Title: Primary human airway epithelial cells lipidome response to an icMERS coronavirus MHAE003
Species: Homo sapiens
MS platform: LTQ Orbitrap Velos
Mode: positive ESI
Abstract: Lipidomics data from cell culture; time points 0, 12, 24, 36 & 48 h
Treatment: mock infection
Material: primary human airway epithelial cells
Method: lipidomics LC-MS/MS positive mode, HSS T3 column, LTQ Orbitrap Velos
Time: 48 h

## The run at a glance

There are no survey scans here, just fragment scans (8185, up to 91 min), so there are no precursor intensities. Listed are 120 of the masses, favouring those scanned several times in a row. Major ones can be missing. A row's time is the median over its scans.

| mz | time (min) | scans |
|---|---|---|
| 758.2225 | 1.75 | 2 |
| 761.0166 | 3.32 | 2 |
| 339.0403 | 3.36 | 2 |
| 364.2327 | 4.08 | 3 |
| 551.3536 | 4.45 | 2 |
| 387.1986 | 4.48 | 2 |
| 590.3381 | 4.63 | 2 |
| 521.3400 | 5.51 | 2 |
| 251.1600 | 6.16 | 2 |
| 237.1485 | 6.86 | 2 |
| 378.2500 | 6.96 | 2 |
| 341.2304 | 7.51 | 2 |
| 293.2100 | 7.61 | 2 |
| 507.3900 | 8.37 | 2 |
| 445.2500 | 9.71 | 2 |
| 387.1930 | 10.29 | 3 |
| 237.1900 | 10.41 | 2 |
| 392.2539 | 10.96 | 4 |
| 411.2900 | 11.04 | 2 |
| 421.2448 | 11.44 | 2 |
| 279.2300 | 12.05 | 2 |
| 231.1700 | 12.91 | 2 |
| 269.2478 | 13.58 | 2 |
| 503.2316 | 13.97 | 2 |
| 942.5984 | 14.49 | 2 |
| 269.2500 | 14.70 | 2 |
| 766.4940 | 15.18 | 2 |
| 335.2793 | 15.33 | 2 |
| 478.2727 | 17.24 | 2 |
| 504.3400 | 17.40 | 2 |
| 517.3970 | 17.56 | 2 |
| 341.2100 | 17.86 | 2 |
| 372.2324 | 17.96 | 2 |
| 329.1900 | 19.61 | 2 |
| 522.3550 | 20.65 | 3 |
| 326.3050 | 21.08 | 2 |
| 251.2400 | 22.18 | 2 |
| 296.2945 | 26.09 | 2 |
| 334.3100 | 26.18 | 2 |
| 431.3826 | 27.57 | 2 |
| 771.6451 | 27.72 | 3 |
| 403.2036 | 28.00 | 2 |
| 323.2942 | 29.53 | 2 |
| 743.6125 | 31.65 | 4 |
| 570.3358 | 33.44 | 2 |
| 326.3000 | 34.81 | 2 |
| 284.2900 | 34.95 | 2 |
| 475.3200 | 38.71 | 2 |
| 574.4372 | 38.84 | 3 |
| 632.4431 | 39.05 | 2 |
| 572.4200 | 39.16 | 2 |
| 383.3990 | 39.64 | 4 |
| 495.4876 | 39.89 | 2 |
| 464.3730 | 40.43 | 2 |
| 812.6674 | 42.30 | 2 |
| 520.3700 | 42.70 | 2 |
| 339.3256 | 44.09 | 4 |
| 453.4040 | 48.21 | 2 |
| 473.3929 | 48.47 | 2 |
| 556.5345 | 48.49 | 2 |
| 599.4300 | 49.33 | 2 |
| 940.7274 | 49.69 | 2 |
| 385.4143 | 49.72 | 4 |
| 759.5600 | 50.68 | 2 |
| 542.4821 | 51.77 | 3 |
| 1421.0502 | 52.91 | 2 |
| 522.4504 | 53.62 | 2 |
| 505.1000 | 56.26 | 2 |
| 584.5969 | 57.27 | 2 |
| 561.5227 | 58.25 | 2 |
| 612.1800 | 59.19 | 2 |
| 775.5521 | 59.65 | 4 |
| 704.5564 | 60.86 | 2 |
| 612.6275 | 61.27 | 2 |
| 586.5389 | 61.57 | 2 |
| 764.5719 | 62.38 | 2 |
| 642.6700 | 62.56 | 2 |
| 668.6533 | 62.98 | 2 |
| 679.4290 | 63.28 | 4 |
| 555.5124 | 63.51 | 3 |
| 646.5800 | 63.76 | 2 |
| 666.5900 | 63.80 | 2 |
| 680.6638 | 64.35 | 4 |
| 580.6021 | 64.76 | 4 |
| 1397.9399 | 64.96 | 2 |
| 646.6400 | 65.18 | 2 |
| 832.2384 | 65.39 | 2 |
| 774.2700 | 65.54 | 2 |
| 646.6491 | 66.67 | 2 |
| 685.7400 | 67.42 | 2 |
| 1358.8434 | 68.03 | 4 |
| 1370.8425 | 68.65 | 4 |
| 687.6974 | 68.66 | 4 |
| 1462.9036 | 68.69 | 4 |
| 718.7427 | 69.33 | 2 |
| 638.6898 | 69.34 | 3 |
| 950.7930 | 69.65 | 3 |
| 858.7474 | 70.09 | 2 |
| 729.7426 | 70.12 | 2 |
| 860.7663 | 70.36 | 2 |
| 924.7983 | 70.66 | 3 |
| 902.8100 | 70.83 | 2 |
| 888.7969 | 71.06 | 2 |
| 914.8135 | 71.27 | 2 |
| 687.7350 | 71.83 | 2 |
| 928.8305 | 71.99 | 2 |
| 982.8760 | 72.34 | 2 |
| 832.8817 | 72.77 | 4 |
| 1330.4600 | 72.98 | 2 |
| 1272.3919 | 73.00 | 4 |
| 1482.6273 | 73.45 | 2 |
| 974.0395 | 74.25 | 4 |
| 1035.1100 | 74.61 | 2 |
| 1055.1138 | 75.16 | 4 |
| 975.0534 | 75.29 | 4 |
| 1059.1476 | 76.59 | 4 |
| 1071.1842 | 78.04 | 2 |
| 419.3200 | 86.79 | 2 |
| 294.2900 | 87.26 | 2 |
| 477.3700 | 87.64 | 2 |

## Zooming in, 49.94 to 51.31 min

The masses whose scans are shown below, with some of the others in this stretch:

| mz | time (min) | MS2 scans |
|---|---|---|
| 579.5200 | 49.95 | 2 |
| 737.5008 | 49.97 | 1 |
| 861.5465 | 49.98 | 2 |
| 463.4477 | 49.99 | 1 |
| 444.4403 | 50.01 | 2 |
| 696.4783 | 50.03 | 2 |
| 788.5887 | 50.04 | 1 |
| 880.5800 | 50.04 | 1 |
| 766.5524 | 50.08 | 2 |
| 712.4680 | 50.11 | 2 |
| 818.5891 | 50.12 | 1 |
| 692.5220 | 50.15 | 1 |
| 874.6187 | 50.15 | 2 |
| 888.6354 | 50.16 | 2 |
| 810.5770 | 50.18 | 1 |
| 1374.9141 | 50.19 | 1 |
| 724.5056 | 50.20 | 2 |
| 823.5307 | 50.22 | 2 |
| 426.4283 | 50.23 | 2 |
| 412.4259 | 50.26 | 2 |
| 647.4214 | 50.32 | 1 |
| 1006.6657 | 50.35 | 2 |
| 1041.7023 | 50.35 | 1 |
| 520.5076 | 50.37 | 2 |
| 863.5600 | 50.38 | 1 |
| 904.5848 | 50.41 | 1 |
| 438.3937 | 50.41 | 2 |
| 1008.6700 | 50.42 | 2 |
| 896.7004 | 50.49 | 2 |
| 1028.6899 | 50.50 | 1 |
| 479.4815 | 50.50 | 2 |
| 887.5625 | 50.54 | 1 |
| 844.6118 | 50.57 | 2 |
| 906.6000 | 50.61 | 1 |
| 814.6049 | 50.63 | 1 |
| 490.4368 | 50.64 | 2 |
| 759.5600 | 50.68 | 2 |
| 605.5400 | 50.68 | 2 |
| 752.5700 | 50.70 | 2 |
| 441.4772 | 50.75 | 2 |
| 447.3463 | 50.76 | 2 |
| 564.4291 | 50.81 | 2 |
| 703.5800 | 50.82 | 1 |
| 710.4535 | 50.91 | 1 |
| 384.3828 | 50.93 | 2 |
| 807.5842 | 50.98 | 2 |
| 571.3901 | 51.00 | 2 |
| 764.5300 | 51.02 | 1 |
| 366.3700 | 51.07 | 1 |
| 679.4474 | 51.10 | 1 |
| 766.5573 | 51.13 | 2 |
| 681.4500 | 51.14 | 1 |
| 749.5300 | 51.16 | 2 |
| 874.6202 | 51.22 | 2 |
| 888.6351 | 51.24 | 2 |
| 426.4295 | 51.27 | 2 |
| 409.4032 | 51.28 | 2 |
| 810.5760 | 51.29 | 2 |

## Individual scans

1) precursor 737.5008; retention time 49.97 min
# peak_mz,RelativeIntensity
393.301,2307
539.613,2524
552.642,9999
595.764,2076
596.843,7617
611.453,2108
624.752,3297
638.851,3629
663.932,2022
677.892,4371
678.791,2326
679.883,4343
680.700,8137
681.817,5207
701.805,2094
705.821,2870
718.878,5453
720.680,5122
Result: Best ion formula, uncertain: C37H74N2O10P+. This scan alone may not settle the call. Much of the strong signal is not assigned to this ion.

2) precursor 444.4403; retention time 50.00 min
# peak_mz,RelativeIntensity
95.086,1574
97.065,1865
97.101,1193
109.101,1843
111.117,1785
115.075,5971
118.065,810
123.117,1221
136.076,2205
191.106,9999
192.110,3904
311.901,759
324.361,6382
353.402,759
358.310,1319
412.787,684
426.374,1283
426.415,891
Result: Best ion formula, uncertain: C27H58NO3+. This scan alone may not settle the call.
Peak formulas, by exact mass:
  324.361 C22H46N+
  123.117 C9H15+
  115.075 C6H11O2+
  111.117 C8H15+
  109.101 C8H13+
  97.101 C7H13+
  97.065 C6H9O+
  95.086 C7H11+

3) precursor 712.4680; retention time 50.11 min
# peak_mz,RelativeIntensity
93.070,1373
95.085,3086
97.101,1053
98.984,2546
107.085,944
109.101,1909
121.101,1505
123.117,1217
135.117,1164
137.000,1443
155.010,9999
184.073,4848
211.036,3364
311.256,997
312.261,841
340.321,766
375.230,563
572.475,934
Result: By mass alone: 135.117 C10H15+, 123.117 C9H15+, 121.101 C9H13+, 109.101 C8H13+, 107.085 C8H11+, 97.101 C7H13+, 95.085 C7H11+, 93.070 C7H9+.

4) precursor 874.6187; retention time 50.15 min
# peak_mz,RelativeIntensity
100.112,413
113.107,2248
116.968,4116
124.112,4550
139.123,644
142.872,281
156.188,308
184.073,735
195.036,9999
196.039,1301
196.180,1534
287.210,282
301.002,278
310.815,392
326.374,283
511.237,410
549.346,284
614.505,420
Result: By mass alone: 139.123 C8H15N2+, 124.112 C8H14N+, 113.107 C6H13N2+.

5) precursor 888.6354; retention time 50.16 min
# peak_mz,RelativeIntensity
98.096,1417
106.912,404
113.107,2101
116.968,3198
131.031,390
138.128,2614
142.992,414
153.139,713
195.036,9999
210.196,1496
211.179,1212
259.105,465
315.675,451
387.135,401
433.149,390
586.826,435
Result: By mass alone: 153.139 C9H17N2+, 138.128 C9H16N+, 113.107 C6H13N2+, 98.096 C6H12N+.

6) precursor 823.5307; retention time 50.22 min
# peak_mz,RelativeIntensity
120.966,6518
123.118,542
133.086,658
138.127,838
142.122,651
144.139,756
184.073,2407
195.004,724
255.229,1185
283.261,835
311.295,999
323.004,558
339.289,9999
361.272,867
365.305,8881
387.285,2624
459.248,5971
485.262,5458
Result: By mass alone: 144.139 C8H18NO+, 138.127 C9H16N+, 133.086 C6H13O3+, 123.118 C9H15+.

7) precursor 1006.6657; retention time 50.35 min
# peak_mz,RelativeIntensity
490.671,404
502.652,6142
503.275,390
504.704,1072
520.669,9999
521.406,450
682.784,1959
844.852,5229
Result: Composition C52H96NO17+; not identified further. This scan alone may not settle the call. Much of the strong signal is not assigned to this ion.

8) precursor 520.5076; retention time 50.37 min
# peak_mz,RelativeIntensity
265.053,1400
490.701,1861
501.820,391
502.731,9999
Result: Composition C34H66NO2+; not identified further. This scan alone may not settle the call. Much of the strong signal is not assigned to this ion.

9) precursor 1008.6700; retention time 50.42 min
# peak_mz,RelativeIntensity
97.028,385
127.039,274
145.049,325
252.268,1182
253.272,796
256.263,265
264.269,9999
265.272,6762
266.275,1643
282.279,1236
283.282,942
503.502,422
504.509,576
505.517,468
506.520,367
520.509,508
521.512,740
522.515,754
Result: Best ion formula, uncertain: C52H96NO17+. What was isolated is the M+2 isotope of that ion.

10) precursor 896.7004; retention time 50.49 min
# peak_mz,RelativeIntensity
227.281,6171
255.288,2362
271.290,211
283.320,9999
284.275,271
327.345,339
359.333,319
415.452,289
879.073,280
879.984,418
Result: Best ion formula, uncertain: C48H98NO13+. This scan alone may not settle the call. Much of the strong signal is not assigned to this ion.

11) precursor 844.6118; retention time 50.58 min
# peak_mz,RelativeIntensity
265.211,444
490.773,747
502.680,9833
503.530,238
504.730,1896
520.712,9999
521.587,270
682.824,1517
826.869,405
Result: Composition C46H86NO12+; not identified further. This scan alone may not settle the call. Much of the strong signal is not assigned to this ion.

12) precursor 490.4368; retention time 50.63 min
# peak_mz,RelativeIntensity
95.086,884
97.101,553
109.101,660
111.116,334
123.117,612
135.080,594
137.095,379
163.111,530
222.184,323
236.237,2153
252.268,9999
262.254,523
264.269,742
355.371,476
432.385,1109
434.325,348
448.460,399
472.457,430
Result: By mass alone: 123.117 C9H15+, 109.101 C8H13+, 97.101 C7H13+, 95.086 C7H11+. Tentative formulas, best first: C30H56N3O2+, score 0.19.

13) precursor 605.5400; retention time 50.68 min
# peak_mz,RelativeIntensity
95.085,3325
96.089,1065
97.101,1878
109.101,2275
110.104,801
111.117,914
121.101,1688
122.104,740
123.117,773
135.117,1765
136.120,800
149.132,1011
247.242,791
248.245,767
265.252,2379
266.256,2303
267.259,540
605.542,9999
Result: By mass alone: 149.132 C11H17+, 135.117 C10H15+, 123.117 C9H15+, 121.101 C9H13+, 111.117 C8H15+, 109.101 C8H13+, 97.101 C7H13+, 95.085 C7H11+.

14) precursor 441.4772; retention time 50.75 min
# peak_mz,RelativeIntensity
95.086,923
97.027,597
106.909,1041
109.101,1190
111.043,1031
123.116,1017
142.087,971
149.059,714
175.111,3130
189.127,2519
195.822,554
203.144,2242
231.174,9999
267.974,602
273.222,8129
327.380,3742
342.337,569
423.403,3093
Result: By mass alone: 123.116 C9H15+, 109.101 C8H13+, 95.086 C7H11+.

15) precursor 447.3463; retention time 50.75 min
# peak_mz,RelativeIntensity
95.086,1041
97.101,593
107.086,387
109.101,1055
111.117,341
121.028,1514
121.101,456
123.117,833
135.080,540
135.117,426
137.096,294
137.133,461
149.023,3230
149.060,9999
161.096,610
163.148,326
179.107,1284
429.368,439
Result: Best ion formula, uncertain: C28H47O4+.
Peak formulas, by exact mass:
  179.107 C11H15O2+
  161.096 C11H13O+
  149.060 C9H9O2+
  149.023 C8H5O3+
  137.133 C10H17+
  135.117 C10H15+
  135.080 C9H11O+
  123.117 C9H15+
  121.101 C9H13+
  121.028 C7H5O2+
  109.101 C8H13+
  97.101 C7H13+
  95.086 C7H11+

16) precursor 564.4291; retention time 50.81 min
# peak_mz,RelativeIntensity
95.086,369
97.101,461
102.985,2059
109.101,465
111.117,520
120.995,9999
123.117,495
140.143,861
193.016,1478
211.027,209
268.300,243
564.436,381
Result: Ion C30H62NO6S+, likely [M+NH4]+ of C30H58O6S; structure open.
Candidates for C30H58O6S [M+NH4]+, with the chance of each:
  Propanoic acid, 3,3'-sulfonylbis-, didodecyl ester, CCCCCCCCCCCCOC(=O)CCS(=O)(=O)CCC(=O)OCCCCCCCCCCCC (46%)
  not listed (54%)
Peak formulas, by exact mass:
  193.016 C6H9O5S+
  123.117 C9H15+
  120.995 C3H5O3S+
  111.117 C8H15+
  109.101 C8H13+
  102.985 C3H3O2S+
  97.101 C7H13+

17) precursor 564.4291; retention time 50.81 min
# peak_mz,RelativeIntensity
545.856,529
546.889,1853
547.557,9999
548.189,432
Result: Composition C30H62NO6S+; not identified further. This scan alone may not settle the call. Much of the strong signal is not assigned to this ion.

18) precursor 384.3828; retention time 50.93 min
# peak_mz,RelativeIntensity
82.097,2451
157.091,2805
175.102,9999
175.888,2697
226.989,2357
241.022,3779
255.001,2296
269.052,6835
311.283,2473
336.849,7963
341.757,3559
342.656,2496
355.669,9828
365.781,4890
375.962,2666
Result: Composition C24H50NO2+; not identified further. Much of the strong signal is not assigned to this ion.

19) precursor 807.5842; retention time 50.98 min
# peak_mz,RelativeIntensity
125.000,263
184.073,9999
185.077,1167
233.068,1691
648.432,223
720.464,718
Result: Likely the lipid PC 34:2;O2 (C42H80NO10P, [M+NH4]+).
Peak formulas, by exact mass:
  233.068 C8H14N2O4P+
  184.073 C5H15NO4P+

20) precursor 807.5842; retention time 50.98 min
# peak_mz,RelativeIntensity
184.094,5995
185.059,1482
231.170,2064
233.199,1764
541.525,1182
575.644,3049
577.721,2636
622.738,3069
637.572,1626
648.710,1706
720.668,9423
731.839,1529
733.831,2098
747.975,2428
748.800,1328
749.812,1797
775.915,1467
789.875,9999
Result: Best ion formula, uncertain: C42H84N2O10P+. This scan alone may not settle the call. Much of the strong signal is not assigned to this ion.

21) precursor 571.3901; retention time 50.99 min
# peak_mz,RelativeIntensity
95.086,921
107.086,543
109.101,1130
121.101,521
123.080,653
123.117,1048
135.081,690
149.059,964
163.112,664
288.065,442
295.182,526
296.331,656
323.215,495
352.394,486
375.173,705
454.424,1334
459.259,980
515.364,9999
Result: By mass alone: 163.112 C11H15O+, 135.081 C9H11O+, 123.117 C9H15+, 121.101 C9H13+, 109.101 C8H13+, 107.086 C8H11+, 95.086 C7H11+.

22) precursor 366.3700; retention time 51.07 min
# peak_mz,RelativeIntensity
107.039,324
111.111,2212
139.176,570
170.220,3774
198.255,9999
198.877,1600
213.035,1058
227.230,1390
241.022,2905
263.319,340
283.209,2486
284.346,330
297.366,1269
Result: Best ion formula, uncertain: C24H48NO+. This scan alone may not settle the call. Much of the strong signal is not assigned to this ion.

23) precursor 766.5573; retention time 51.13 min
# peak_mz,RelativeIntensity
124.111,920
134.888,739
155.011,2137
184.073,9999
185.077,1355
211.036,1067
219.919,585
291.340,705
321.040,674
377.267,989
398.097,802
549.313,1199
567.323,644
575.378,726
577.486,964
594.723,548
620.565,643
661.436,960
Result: Best ion formula, uncertain: C40H81NO10P+. Likely class: Glycerophospholipids.
Peak formulas, by exact mass:
  620.565 C39H74NO4+
  377.267 C23H37O4+
  211.036 C6H12O6P+
  184.073 C5H15NO4P+
  155.011 C3H8O5P+

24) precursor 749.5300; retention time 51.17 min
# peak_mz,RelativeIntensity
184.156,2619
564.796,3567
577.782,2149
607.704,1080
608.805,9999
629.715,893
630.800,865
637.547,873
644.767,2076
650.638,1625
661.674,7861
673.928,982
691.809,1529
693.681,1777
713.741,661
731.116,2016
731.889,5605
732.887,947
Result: Best ion formula, uncertain: C40H78O10P+. Another ion of the same compound would help confirm this. Much of the strong signal is not assigned to this ion.

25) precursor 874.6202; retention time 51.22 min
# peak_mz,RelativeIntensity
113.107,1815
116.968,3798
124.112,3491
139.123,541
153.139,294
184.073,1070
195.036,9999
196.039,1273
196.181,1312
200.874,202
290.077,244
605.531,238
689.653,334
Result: By mass alone: 139.123 C8H15N2+, 124.112 C8H14N+, 113.107 C6H13N2+.

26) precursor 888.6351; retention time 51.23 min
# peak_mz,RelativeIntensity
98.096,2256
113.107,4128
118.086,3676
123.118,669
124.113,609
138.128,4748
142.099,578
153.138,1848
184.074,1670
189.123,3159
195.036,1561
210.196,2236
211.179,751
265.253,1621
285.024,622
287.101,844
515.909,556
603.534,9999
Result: By mass alone: 153.138 C9H17N2+, 138.128 C9H16N+, 124.113 C8H14N+, 118.086 C5H12NO2+, 113.107 C6H13N2+, 98.096 C6H12N+.

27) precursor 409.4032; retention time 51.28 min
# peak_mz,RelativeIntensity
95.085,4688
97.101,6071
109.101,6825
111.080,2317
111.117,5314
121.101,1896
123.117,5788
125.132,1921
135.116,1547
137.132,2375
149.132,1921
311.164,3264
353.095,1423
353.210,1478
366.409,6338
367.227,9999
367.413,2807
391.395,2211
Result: Ion C27H53O2+, likely [M+H]+ of C27H52O2; structure open. This scan alone may not settle the call.
Peak formulas, by exact mass:
  391.395 C27H51O+
  149.132 C11H17+
  137.132 C10H17+
  135.116 C10H15+
  125.132 C9H17+
  123.117 C9H15+
  121.101 C9H13+
  111.117 C8H15+
  111.080 C7H11O+
  109.101 C8H13+
  97.101 C7H13+
  95.085 C7H11+

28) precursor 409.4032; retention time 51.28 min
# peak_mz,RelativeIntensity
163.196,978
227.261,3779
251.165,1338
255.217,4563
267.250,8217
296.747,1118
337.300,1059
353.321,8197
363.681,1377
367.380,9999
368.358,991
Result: Best ion formula, uncertain: C27H53O2+. This scan alone may not settle the call. Much of the strong signal is not assigned to this ion.

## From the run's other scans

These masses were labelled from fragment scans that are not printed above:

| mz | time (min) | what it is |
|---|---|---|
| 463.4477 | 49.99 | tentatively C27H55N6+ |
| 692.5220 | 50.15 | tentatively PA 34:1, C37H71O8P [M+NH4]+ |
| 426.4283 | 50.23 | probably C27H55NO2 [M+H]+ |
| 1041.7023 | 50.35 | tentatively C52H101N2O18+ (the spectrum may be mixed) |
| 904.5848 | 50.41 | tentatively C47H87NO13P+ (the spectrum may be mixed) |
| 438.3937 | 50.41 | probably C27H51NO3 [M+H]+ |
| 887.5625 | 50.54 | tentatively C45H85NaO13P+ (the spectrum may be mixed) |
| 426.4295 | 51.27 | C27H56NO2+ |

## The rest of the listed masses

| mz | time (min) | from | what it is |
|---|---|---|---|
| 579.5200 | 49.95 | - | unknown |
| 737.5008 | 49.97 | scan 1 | tentatively C37H74N2O10P+ (the spectrum may be mixed) |
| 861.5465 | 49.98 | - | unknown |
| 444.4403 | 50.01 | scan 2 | tentatively C27H58NO3+ |
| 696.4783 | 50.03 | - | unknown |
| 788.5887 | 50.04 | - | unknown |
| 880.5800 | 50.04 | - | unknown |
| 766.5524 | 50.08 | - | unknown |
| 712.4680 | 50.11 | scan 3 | unknown |
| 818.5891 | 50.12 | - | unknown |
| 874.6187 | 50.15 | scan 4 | unknown |
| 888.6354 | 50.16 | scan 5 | unknown |
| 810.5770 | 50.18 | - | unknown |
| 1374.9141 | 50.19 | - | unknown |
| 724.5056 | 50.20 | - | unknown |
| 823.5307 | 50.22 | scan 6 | unknown |
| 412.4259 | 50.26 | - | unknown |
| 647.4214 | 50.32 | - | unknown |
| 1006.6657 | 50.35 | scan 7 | probably C52H96NO17+ (the spectrum may be mixed) |
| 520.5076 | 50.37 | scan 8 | probably C34H66NO2+ (the spectrum may be mixed) |
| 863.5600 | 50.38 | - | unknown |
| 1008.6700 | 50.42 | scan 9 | perhaps an isotope peak of C52H96NO17+ |
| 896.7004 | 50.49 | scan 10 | tentatively C48H98NO13+ (the spectrum may be mixed) |
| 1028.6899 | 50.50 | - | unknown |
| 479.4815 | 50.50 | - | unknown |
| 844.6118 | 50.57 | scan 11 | probably C46H86NO12+ (the spectrum may be mixed) |
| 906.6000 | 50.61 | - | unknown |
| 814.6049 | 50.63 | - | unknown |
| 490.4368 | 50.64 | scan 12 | unknown |
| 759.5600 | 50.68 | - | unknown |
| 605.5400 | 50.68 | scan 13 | unknown |
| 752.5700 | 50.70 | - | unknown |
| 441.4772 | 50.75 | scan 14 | unknown |
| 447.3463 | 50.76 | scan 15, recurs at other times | tentatively C28H47O4+ (perhaps background, or a peak's tail) |
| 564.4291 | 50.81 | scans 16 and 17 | probably C30H58O6S [M+NH4]+ |
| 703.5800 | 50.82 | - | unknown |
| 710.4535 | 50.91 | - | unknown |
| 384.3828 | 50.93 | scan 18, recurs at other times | probably C24H50NO2+ (the spectrum may be mixed) (perhaps background, or a peak's tail) |
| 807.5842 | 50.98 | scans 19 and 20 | likely PC 34:2;O2, C42H80NO10P [M+NH4]+ |
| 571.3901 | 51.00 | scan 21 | unknown |
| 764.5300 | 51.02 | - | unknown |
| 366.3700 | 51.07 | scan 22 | tentatively C24H48NO+ (the spectrum may be mixed) |
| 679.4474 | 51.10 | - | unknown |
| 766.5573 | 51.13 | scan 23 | tentatively C40H81NO10P+ |
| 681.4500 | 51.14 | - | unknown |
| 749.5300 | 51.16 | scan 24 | tentatively C40H78O10P+ (the spectrum may be mixed) |
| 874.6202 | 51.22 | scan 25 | unknown |
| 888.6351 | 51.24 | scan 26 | unknown |
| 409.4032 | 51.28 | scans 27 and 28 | probably C27H52O2 [M+H]+ |
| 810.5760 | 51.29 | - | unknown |